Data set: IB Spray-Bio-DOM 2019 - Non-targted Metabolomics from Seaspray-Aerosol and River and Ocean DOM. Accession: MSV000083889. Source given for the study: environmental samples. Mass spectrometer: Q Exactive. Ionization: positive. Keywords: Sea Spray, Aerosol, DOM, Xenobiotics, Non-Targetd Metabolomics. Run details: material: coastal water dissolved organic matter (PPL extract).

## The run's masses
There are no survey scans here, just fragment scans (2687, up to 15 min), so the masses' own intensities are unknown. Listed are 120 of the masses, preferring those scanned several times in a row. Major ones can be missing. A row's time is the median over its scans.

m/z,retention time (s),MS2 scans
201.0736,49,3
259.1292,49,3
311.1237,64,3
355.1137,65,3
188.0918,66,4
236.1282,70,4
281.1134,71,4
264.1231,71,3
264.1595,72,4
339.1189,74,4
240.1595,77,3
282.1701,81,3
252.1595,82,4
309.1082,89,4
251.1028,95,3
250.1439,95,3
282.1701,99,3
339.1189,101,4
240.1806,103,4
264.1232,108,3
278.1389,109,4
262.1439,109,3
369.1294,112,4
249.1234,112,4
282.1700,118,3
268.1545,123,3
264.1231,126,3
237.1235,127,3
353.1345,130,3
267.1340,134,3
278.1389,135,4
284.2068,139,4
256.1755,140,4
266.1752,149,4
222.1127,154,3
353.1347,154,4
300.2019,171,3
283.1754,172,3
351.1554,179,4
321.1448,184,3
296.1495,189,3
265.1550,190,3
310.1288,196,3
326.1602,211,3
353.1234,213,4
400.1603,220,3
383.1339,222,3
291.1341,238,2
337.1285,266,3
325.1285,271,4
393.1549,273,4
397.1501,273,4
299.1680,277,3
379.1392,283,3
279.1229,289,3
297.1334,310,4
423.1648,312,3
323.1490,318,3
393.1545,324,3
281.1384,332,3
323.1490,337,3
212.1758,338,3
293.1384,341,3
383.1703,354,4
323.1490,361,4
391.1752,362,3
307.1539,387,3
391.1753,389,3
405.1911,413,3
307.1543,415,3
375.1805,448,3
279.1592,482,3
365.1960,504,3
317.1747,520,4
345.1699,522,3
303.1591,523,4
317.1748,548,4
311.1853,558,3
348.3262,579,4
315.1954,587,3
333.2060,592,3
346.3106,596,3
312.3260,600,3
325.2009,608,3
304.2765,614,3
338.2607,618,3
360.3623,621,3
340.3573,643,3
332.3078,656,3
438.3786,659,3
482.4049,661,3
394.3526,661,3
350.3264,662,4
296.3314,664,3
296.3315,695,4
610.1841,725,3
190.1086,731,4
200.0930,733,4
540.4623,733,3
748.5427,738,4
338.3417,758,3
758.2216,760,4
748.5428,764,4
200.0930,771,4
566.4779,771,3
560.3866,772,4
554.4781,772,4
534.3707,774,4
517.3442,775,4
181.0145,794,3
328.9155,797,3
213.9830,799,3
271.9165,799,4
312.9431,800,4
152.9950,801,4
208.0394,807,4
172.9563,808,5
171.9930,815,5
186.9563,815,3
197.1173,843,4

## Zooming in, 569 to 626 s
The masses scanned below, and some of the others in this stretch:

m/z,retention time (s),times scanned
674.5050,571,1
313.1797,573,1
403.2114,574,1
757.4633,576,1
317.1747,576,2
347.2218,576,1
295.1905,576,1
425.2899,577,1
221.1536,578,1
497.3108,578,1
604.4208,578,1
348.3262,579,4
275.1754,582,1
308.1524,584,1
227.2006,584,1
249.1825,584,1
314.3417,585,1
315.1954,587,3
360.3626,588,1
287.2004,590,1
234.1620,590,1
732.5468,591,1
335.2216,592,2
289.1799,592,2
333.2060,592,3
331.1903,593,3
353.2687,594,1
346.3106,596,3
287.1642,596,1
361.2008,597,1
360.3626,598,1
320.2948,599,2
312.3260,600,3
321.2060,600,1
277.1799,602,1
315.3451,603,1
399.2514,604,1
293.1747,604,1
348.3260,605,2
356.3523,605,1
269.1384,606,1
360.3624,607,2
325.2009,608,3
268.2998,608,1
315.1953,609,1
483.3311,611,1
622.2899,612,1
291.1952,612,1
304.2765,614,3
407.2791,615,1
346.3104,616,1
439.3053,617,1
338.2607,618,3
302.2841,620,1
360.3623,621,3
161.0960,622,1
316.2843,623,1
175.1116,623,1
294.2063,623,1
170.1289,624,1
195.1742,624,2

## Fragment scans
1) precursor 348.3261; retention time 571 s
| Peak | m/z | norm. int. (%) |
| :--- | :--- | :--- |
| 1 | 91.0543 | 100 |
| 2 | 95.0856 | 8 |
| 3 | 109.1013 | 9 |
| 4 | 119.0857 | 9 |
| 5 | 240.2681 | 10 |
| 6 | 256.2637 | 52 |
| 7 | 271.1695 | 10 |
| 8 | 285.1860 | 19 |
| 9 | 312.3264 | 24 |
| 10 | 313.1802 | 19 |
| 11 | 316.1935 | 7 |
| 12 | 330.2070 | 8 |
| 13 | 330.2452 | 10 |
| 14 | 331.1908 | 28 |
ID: By mass alone: 119.0857 C9H11+, 109.1013 C8H13+, 95.0856 C7H11+, 91.0543 C7H7+. Tentative formulas, best first: C23H42NO+ 0.38.

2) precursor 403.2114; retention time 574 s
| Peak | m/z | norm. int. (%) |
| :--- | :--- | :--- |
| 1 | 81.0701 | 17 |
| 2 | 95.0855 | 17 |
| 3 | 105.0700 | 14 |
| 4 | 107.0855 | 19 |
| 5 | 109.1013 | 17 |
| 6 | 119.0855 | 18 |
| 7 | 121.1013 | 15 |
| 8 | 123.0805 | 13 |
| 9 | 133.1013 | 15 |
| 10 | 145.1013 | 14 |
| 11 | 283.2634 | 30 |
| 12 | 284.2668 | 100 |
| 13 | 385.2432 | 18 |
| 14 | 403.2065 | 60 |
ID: By mass alone: 133.1013 C10H13+, 123.0805 C8H11O+, 121.1013 C9H13+, 119.0855 C9H11+, 109.1013 C8H13+, 107.0855 C8H11+, 105.0700 C8H9+, 95.0855 C7H11+, 81.0701 C6H9+.

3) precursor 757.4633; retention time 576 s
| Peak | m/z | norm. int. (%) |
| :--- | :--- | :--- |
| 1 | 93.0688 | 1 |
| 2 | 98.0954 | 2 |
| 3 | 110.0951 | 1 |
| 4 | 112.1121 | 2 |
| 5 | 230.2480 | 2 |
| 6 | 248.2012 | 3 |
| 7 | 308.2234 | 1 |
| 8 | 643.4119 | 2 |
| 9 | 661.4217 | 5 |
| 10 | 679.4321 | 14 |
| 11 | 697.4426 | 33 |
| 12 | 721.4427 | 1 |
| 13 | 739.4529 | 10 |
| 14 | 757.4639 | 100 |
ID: Ion C42H65N2O10+, likely [M+H]+ of C42H64N2O10; structure open.
Fragment ions:
  m/z 112.1121 C7H14N+
  m/z 230.2480 C14H32NO+
  m/z 248.2012 C16H26NO+
  m/z 643.4119 C40H55N2O5+
  m/z 661.4217 C40H57N2O6+
  m/z 679.4321 C40H59N2O7+ (C2H6O3 lost)
  m/z 697.4426 C40H61N2O8+ (C2H4O2 lost)
  m/z 739.4529 C42H63N2O9+ (H2O lost)
  m/z 757.4639 C42H65N2O10+ precursor
Structure candidates for C42H64N2O10 [M+H]+, most likely first:
  CNCCNCC1(O)C2OC(=O)C=C2C2C(CC3(O)C2(C)CCC2C3(O)CC3CC(C(C)C4CCCC4)CCC4C(O)CCC2(C=O)C34OC(C)=O)C1O (in silico), p=5%
  CNCCNCC1(O)C2OC(=O)C=C2C2C(CC3(OC(C)=O)C2(C)CCC2C3(O)CC3CC(C(C)C4CCCC4)CCC4C(O)CCC2(C=O)C34O)C1O (in silico), p=3%
  CNCCNCC1(O)C2OC(=O)C=C2C2C(CC3(O)C2(C)CCC2C3(O)CC3CC(C(C)C4CCCC4)CCC4C(OC(C)=O)CCC2(C=O)C34O)C1O (in silico), p=3%
  not listed, p=89%

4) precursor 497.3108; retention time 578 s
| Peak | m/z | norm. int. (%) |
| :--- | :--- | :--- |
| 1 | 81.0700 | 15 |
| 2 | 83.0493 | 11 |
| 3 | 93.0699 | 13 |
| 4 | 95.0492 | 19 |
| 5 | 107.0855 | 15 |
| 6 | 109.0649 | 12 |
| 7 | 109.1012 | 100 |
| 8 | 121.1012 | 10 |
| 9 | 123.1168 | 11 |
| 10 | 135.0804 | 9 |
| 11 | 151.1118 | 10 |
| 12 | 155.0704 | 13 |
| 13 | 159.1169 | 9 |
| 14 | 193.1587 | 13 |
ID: Ion C27H45O8+, likely [M+H]+ of C27H44O8; structure open.
Fragment ions:
  m/z 81.0700 C6H9+
  m/z 83.0493 C5H7O+
  m/z 93.0699 C7H9+
  m/z 95.0492 C6H7O+
  m/z 107.0855 C8H11+
  m/z 109.0649 C7H9O+
  m/z 109.1012 C8H13+
  m/z 121.1012 C9H13+
  m/z 123.1168 C9H15+
  m/z 135.0804 C9H11O+
  m/z 151.1118 C10H15O+
  m/z 155.0704 C8H11O3+
  m/z 159.1169 C12H15+
  m/z 193.1587 C13H21O+

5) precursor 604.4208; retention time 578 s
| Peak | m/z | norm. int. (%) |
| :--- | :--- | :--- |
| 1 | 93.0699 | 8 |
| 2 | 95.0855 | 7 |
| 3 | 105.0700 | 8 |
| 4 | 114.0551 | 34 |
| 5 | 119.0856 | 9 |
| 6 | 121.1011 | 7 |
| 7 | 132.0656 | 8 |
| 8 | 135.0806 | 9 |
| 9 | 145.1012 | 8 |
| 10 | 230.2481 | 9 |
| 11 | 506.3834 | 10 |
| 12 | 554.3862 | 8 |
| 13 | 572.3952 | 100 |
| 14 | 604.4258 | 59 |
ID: Mass differences fit CH4O to 572.3952. Tentative formulas, best first: C35H58NO7+ 0.87. Under C35H58NO7+: fragment formulas: 572.3952 C34H54NO6+, 506.3834 C30H52NO5+, 230.2481 C14H32NO+, 135.0806 C9H11O+, 121.1011 C9H13+, 119.0856 C9H11+, 105.0700 C8H9+, 95.0855 C7H11+, 93.0699 C7H9+.

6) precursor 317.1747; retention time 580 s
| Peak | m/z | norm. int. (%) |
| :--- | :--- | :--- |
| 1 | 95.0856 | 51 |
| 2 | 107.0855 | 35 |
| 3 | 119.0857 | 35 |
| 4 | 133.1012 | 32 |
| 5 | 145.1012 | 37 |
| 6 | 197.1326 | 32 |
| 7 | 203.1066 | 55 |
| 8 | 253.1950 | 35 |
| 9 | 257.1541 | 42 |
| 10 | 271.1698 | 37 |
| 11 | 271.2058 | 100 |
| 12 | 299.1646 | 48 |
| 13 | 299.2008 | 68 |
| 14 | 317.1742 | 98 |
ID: Ion formula C19H25O4+; adduct and structure open.
Fragment ions:
  m/z 95.0856 C7H11+
  m/z 107.0855 C8H11+
  m/z 119.0857 C9H11+ (C10H14O4 lost)
  m/z 133.1012 C10H13+ (C9H12O4 lost)
  m/z 197.1326 C15H17+ (C4H8O4 lost)
  m/z 203.1066 C13H15O2+ (C6H10O2 lost)
  m/z 257.1541 C17H21O2+ (C2H4O2 lost)
  m/z 271.1698 C18H23O2+ (CH2O2 lost)
  m/z 299.1646 C19H23O3+ (H2O lost)
  m/z 317.1742 C19H25O4+ precursor

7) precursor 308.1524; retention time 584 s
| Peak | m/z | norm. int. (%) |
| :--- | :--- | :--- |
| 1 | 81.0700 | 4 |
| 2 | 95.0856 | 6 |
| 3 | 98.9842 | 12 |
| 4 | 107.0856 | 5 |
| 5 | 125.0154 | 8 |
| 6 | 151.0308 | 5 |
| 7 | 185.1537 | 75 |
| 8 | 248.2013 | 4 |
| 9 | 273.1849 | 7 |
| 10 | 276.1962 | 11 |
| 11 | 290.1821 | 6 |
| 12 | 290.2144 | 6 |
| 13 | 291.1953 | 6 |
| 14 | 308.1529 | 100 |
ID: By mass alone: 107.0856 C8H11+, 95.0856 C7H11+, 81.0700 C6H9+. Tentative formulas, best first: C13H26NO5S+ 0.09.

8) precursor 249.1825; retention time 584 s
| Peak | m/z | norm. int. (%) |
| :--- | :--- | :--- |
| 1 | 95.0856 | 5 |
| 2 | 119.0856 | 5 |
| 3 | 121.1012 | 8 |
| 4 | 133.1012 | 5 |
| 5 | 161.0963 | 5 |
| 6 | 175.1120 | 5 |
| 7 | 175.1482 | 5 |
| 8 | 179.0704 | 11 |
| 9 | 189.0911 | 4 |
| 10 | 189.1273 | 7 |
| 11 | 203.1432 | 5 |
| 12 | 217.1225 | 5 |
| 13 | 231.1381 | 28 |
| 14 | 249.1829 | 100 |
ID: Best ion formula, uncertain: C14H26NaO2+.

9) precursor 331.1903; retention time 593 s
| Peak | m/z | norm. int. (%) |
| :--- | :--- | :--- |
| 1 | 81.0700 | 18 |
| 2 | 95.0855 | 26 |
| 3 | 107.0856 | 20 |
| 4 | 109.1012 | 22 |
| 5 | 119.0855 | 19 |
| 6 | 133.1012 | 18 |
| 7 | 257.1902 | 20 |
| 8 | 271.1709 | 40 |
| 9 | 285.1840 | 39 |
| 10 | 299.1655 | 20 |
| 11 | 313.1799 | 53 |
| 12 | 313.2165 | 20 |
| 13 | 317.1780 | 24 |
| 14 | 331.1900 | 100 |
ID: Ion formula C20H27O4+; adduct and structure open.
Fragment ions:
  m/z 81.0700 C6H9+
  m/z 95.0855 C7H11+
  m/z 107.0856 C8H11+
  m/z 109.1012 C8H13+
  m/z 119.0855 C9H11+
  m/z 133.1012 C10H13+ (C10H14O4 lost)
  m/z 257.1902 C18H25O+ (C2H2O3 lost)
  m/z 313.1799 C20H25O3+ (H2O lost)
  m/z 331.1900 C20H27O4+ precursor

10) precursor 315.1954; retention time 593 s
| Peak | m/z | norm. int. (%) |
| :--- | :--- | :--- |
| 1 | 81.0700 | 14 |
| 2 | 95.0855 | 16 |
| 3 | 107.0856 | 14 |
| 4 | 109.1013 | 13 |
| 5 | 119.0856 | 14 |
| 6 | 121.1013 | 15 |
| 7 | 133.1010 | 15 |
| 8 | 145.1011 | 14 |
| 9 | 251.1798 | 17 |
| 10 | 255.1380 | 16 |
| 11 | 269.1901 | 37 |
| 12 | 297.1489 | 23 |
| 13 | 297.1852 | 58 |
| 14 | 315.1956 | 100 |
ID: Ion formula C20H27O3+; adduct and structure open.
Fragment ions:
  m/z 81.0700 C6H9+
  m/z 95.0855 C7H11+
  m/z 107.0856 C8H11+
  m/z 109.1013 C8H13+
  m/z 119.0856 C9H11+ (C11H16O3 lost)
  m/z 121.1013 C9H13+ (C11H14O3 lost)
  m/z 133.1010 C10H13+ (C10H14O3 lost)
  m/z 251.1798 C19H23+ (CH2O2 + H2O lost)
  m/z 255.1380 C17H19O2+ (C3H8O lost)
  m/z 269.1901 C19H25O+ (CH2O2 lost)
  m/z 297.1852 C20H25O2+ (H2O lost)
  m/z 315.1956 C20H27O3+ precursor

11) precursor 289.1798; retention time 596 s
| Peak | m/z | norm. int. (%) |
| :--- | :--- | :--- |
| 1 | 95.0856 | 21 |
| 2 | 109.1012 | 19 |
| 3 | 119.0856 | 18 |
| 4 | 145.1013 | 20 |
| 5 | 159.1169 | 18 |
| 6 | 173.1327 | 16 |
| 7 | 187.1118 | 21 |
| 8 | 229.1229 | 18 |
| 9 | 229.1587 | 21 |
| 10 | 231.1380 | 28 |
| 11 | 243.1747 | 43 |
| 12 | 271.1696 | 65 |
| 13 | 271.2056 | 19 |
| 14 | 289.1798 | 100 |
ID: Ion formula C18H25O3+; adduct and structure open.
Fragment ions:
  m/z 95.0856 C7H11+ (C11H14O3 lost)
  m/z 109.1012 C8H13+ (C10H12O3 lost)
  m/z 119.0856 C9H11+ (C9H14O3 lost)
  m/z 159.1169 C12H15+ (C6H10O3 lost)
  m/z 173.1327 C13H17+ (C5H8O3 lost)
  m/z 187.1118 C13H15O+ (C5H10O2 lost)
  m/z 229.1229 C15H17O2+ (C3H8O lost)
  m/z 229.1587 C16H21O+ (C2H4O2 lost)
  m/z 231.1380 C15H19O2+ (C3H6O lost)
  m/z 243.1747 C17H23O+ (CH2O2 lost)
  m/z 271.1696 C18H23O2+ (H2O lost)
  m/z 289.1798 C18H25O3+ precursor

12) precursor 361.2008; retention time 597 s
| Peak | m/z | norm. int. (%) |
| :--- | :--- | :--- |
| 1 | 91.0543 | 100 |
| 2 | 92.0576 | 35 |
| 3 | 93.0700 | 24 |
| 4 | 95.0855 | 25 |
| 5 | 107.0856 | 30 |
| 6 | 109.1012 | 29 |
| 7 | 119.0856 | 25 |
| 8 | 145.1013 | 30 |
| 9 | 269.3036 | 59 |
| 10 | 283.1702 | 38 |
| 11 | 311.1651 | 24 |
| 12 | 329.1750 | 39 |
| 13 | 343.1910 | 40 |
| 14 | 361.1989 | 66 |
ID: Ion formula C21H29O5+; adduct and structure open.
Fragment ions:
  m/z 91.0543 C7H7+
  m/z 93.0700 C7H9+
  m/z 95.0855 C7H11+
  m/z 107.0856 C8H11+
  m/z 109.1012 C8H13+
  m/z 119.0856 C9H11+
  m/z 283.1702 C19H23O2+ (C2H6O3 lost)
  m/z 311.1651 C20H23O3+
  m/z 329.1750 C20H25O4+ (CH4O lost)
  m/z 343.1910 C21H27O4+ (H2O lost)
  m/z 361.1989 C21H29O5+ precursor

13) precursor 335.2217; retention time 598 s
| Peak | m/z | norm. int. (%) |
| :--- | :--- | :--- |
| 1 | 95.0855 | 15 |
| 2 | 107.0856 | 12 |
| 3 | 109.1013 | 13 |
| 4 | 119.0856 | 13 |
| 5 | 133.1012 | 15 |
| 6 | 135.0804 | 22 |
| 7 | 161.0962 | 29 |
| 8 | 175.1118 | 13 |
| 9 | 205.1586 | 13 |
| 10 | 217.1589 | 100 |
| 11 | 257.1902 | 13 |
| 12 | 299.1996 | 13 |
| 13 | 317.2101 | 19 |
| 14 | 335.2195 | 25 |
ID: Ion formula C20H31O4+; adduct and structure open.
Fragment ions:
  m/z 95.0855 C7H11+
  m/z 107.0856 C8H11+
  m/z 109.1013 C8H13+
  m/z 119.0856 C9H11+
  m/z 133.1012 C10H13+
  m/z 135.0804 C9H11O+
  m/z 161.0962 C11H13O+ (C9H18O3 lost)
  m/z 175.1118 C12H15O+ (C8H16O3 lost)
  m/z 205.1586 C14H21O+ (C6H10O3 lost)
  m/z 217.1589 C15H21O+ (C5H10O3 lost)
  m/z 257.1902 C18H25O+ (C2H6O3 lost)
  m/z 335.2195 C20H31O4+ precursor

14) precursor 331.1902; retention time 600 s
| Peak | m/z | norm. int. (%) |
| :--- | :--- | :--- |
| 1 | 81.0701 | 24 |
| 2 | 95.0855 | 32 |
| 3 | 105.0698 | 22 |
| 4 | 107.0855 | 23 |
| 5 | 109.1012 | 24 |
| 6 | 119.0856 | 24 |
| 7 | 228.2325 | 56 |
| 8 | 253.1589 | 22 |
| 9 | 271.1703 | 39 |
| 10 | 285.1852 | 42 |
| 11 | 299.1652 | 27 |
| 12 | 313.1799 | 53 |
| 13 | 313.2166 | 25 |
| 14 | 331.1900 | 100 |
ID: Ion formula C20H27O4+; adduct and structure open.
Fragment ions:
  m/z 81.0701 C6H9+
  m/z 95.0855 C7H11+
  m/z 105.0698 C8H9+
  m/z 107.0855 C8H11+
  m/z 109.1012 C8H13+
  m/z 119.0856 C9H11+
  m/z 253.1589 C18H21O+ (C2H6O3 lost)
  m/z 271.1703 C18H23O2+ (C2H4O2 lost)
  m/z 285.1852 C19H25O2+ (CH2O2 lost)
  m/z 299.1652 C19H23O3+ (CH4O lost)
  m/z 313.1799 C20H25O3+ (H2O lost)
  m/z 331.1900 C20H27O4+ precursor

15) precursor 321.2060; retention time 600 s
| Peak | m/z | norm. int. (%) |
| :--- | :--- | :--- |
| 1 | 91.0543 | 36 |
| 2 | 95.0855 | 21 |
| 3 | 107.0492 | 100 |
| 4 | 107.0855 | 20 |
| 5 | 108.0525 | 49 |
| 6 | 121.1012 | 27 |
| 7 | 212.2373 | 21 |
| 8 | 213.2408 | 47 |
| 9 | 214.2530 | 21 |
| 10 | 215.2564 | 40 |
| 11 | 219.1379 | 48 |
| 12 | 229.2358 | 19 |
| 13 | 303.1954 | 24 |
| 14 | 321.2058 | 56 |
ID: Ion formula C19H29O4+; adduct and structure open.
Fragment ions:
  m/z 91.0543 C7H7+
  m/z 95.0855 C7H11+
  m/z 107.0492 C7H7O+
  m/z 107.0855 C8H11+
  m/z 121.1012 C9H13+
  m/z 219.1379 C14H19O2+ (C5H10O2 lost)
  m/z 303.1954 C19H27O3+ (H2O lost)
  m/z 321.2058 C19H29O4+ precursor

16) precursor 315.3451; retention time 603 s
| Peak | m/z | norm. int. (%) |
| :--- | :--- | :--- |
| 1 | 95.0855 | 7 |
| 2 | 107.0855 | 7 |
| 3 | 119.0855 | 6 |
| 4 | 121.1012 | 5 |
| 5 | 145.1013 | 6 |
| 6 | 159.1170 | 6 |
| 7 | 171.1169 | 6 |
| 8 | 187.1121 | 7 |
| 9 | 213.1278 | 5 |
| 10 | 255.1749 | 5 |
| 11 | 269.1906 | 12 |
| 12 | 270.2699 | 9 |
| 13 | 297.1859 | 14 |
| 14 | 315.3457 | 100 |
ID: By mass alone: 107.0855 C8H11+, 95.0855 C7H11+.

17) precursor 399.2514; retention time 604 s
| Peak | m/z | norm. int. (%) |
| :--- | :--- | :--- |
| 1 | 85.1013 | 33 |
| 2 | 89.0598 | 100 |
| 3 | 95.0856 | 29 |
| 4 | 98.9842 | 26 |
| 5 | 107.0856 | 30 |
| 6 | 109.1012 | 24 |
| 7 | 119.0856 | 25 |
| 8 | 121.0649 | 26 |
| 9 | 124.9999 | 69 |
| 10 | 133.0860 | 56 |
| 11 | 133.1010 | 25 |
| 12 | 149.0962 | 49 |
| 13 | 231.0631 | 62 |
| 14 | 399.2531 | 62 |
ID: Tentatively 2-[2-(2-dodecoxyethoxy)ethoxy]ethyl dihydrogen phosphate, CCCCCCCCCCCCOCCOCCOCCOP(=O)(O)O or a related isomer (C18H39O7P, [M+H]+). Likely class: Organic phosphoric acids and derivatives.
Fragment ions:
  m/z 85.1013 C6H13+
  m/z 89.0598 C4H9O2+
  m/z 95.0856 C7H11+
  m/z 98.9842 H4O4P+
  m/z 107.0856 C8H11+
  m/z 109.1012 C8H13+
  m/z 119.0856 C9H11+
  m/z 121.0649 C8H9O+
  m/z 124.9999 C2H6O4P+
  m/z 133.0860 C6H13O3+
  m/z 133.1010 C10H13+
  m/z 149.0962 C10H13O+
  m/z 231.0631 C6H16O7P+ (C12H24 lost)
  m/z 399.2531 C18H40O7P+ precursor

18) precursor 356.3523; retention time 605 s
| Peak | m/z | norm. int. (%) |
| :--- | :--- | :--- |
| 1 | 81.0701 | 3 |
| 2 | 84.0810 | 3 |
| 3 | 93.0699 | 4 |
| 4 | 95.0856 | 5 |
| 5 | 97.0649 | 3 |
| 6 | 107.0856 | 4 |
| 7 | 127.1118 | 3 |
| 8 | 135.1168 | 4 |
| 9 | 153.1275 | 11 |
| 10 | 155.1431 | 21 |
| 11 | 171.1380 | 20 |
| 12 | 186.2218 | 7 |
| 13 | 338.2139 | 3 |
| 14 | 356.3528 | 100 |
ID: Ion formula C22H46NO2+; adduct and structure open.
Fragment ions:
  m/z 81.0701 C6H9+
  m/z 84.0810 C5H10N+
  m/z 93.0699 C7H9+
  m/z 95.0856 C7H11+
  m/z 97.0649 C6H9O+
  m/z 107.0856 C8H11+
  m/z 127.1118 C8H15O+
  m/z 135.1168 C10H15+
  m/z 153.1275 C10H17O+
  m/z 155.1431 C10H19O+
  m/z 171.1380 C10H19O2+ (C12H27N lost)
  m/z 186.2218 C12H28N+ (C10H18O2 lost)
  m/z 356.3528 C22H46NO2+ precursor

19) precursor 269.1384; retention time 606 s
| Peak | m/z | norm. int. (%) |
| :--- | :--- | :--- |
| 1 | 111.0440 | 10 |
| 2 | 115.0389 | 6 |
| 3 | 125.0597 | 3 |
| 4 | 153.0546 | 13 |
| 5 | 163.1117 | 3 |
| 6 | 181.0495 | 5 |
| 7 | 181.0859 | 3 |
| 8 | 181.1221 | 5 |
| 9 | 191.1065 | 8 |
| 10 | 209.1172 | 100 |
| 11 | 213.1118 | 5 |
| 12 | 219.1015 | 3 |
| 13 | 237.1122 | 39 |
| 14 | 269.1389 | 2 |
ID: Ion formula C14H21O5+; adduct and structure open.
Fragment ions:
  m/z 111.0440 C6H7O2+ (C8H14O3 lost)
  m/z 115.0389 C5H7O3+ (C9H14O2 lost)
  m/z 153.0546 C8H9O3+ (C6H12O2 lost)
  m/z 181.0495 C9H9O4+ (C5H12O lost)
  m/z 181.1221 C11H17O2+ (C3H4O3 lost)
  m/z 191.1065 C12H15O2+ (C2H6O3 lost)
  m/z 209.1172 C12H17O3+ (C2H4O2 lost)
  m/z 213.1118 C11H17O4+ (C3H4O lost)
  m/z 237.1122 C13H17O4+ (CH4O lost)
  m/z 269.1389 C14H21O5+ precursor

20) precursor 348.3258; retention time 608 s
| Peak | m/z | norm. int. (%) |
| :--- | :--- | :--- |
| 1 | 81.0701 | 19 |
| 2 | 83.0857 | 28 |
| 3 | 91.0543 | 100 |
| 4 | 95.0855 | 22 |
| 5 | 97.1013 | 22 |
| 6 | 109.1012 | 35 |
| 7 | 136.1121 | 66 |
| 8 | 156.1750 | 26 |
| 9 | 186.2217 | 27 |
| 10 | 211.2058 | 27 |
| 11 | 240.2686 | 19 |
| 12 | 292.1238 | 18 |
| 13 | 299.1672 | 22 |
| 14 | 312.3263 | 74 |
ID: Ion formula C23H42NO+; adduct and structure open.
Fragment ions:
  m/z 81.0701 C6H9+
  m/z 83.0857 C6H11+
  m/z 91.0543 C7H7+
  m/z 95.0855 C7H11+
  m/z 97.1013 C7H13+
  m/z 109.1012 C8H13+
  m/z 136.1121 C9H14N+
  m/z 156.1750 C10H22N+ (C13H20O lost)
  m/z 186.2217 C12H28N+ (C11H14O lost)
  m/z 211.2058 C14H27O+ (C9H15N lost)
  m/z 240.2686 C16H34N+ (C7H8O lost)

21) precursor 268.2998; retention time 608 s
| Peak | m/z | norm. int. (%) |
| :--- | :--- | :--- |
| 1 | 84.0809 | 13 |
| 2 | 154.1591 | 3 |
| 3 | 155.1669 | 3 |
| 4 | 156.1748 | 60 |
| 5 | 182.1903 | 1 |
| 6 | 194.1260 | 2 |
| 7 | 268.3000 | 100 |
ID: Ion formula C18H38N+; adduct and structure open.
Fragment ions:
  m/z 84.0809 C5H10N+ (C13H28 lost)
  m/z 154.1591 C10H20N+ (C8H18 lost)
  m/z 156.1748 C10H22N+ (C8H16 lost)
  m/z 268.3000 C18H38N+ precursor

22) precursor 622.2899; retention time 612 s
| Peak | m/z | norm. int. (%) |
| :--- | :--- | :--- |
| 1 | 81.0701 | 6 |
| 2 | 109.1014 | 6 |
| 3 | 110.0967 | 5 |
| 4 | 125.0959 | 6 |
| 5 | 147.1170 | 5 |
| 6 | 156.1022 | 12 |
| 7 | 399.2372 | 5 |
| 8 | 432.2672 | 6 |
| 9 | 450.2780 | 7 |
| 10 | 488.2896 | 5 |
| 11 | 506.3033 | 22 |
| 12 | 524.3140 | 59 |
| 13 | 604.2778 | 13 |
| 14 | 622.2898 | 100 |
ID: Mass differences fit H3PO4 to 524.3140. By mass alone: 156.1022 C8H14NO2+, 147.1170 C11H15+, 125.0959 C8H13O+, 110.0967 C7H12N+, 109.1014 C8H13+, 81.0701 C6H9+.

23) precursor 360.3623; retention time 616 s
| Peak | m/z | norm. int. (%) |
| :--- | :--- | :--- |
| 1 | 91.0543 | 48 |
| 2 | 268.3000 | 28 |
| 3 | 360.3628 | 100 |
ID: [M]+ of C25H46N: Cetalkonium, CCCCCCCCCCCCCCCC[N+](C)(C)Cc1ccccc1, or an isomer much like it. Likely class: Benzene and substituted derivatives.
Fragment ions:
  m/z 91.0543 C7H7+
  m/z 268.3000 C18H38N+ (C7H8 lost)
  m/z 360.3628 C25H46N+ precursor

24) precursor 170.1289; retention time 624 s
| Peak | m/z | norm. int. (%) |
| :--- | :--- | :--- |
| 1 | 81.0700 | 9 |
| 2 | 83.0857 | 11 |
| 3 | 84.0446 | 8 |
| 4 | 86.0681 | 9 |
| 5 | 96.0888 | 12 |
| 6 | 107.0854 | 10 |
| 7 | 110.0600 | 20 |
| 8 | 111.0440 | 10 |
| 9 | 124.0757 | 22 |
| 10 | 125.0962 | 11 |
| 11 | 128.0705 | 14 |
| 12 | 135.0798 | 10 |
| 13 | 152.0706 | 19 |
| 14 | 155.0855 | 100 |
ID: By mass alone: 125.0962 C8H13O+, 124.0757 C7H10NO+, 110.0600 C6H8NO+, 84.0446 C4H6NO+, 83.0857 C6H11+, 81.0700 C6H9+.

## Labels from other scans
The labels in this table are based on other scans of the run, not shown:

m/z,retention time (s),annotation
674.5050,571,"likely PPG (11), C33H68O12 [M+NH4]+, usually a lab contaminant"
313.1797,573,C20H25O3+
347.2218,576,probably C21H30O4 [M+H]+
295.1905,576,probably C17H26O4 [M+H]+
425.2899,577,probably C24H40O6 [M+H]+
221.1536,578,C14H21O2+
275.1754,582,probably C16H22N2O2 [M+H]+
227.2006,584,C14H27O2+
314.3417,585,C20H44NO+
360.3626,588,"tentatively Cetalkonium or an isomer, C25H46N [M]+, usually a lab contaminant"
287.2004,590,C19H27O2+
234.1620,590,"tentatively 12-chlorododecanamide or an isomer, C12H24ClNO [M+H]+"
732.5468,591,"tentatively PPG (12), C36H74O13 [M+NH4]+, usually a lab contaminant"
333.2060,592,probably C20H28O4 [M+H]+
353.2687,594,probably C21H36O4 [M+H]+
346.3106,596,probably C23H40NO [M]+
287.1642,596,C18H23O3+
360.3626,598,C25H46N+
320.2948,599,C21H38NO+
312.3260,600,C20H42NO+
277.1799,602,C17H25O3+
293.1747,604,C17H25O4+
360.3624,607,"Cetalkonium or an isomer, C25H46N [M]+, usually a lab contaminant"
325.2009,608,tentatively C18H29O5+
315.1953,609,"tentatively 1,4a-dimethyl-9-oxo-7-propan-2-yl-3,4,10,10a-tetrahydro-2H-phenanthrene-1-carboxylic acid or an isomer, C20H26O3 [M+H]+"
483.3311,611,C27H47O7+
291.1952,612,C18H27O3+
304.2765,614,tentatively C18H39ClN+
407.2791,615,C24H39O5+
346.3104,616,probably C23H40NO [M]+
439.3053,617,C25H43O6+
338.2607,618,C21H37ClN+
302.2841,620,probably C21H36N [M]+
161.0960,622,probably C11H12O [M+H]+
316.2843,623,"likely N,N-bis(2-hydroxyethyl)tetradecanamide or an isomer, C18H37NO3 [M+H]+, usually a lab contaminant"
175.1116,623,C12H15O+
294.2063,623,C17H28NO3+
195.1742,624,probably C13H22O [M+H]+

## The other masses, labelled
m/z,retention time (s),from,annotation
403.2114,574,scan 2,not assigned
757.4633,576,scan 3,probably C42H64N2O10 [M+H]+
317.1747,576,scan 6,C19H25O4+
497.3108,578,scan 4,probably C27H44O8 [M+H]+
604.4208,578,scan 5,not assigned
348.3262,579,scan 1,not assigned
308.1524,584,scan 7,not assigned
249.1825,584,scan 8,tentatively C14H26NaO2+
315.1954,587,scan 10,C20H27O3+
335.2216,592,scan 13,C20H31O4+
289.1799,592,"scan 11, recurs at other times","C18H25O3+ (perhaps background, or a peak's tail)"
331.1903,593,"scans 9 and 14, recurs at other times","C20H27O4+ (perhaps background, or a peak's tail)"
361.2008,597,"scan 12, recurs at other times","C21H29O5+ (perhaps background, or a peak's tail)"
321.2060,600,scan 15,C19H29O4+
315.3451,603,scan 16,not assigned
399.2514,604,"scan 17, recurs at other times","tentatively 2-[2-(2-dodecoxyethoxy)ethoxy]ethyl dihydrogen phosphate or an isomer, C18H39O7P [M+H]+, usually a lab contaminant (perhaps background, or a peak's tail)"
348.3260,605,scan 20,C23H42NO+
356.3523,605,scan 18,C22H46NO2+
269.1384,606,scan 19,C14H21O5+
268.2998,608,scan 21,C18H38N+
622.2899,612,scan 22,not assigned
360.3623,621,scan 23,"Cetalkonium or an isomer, C25H46N [M]+, usually a lab contaminant"
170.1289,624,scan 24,not assigned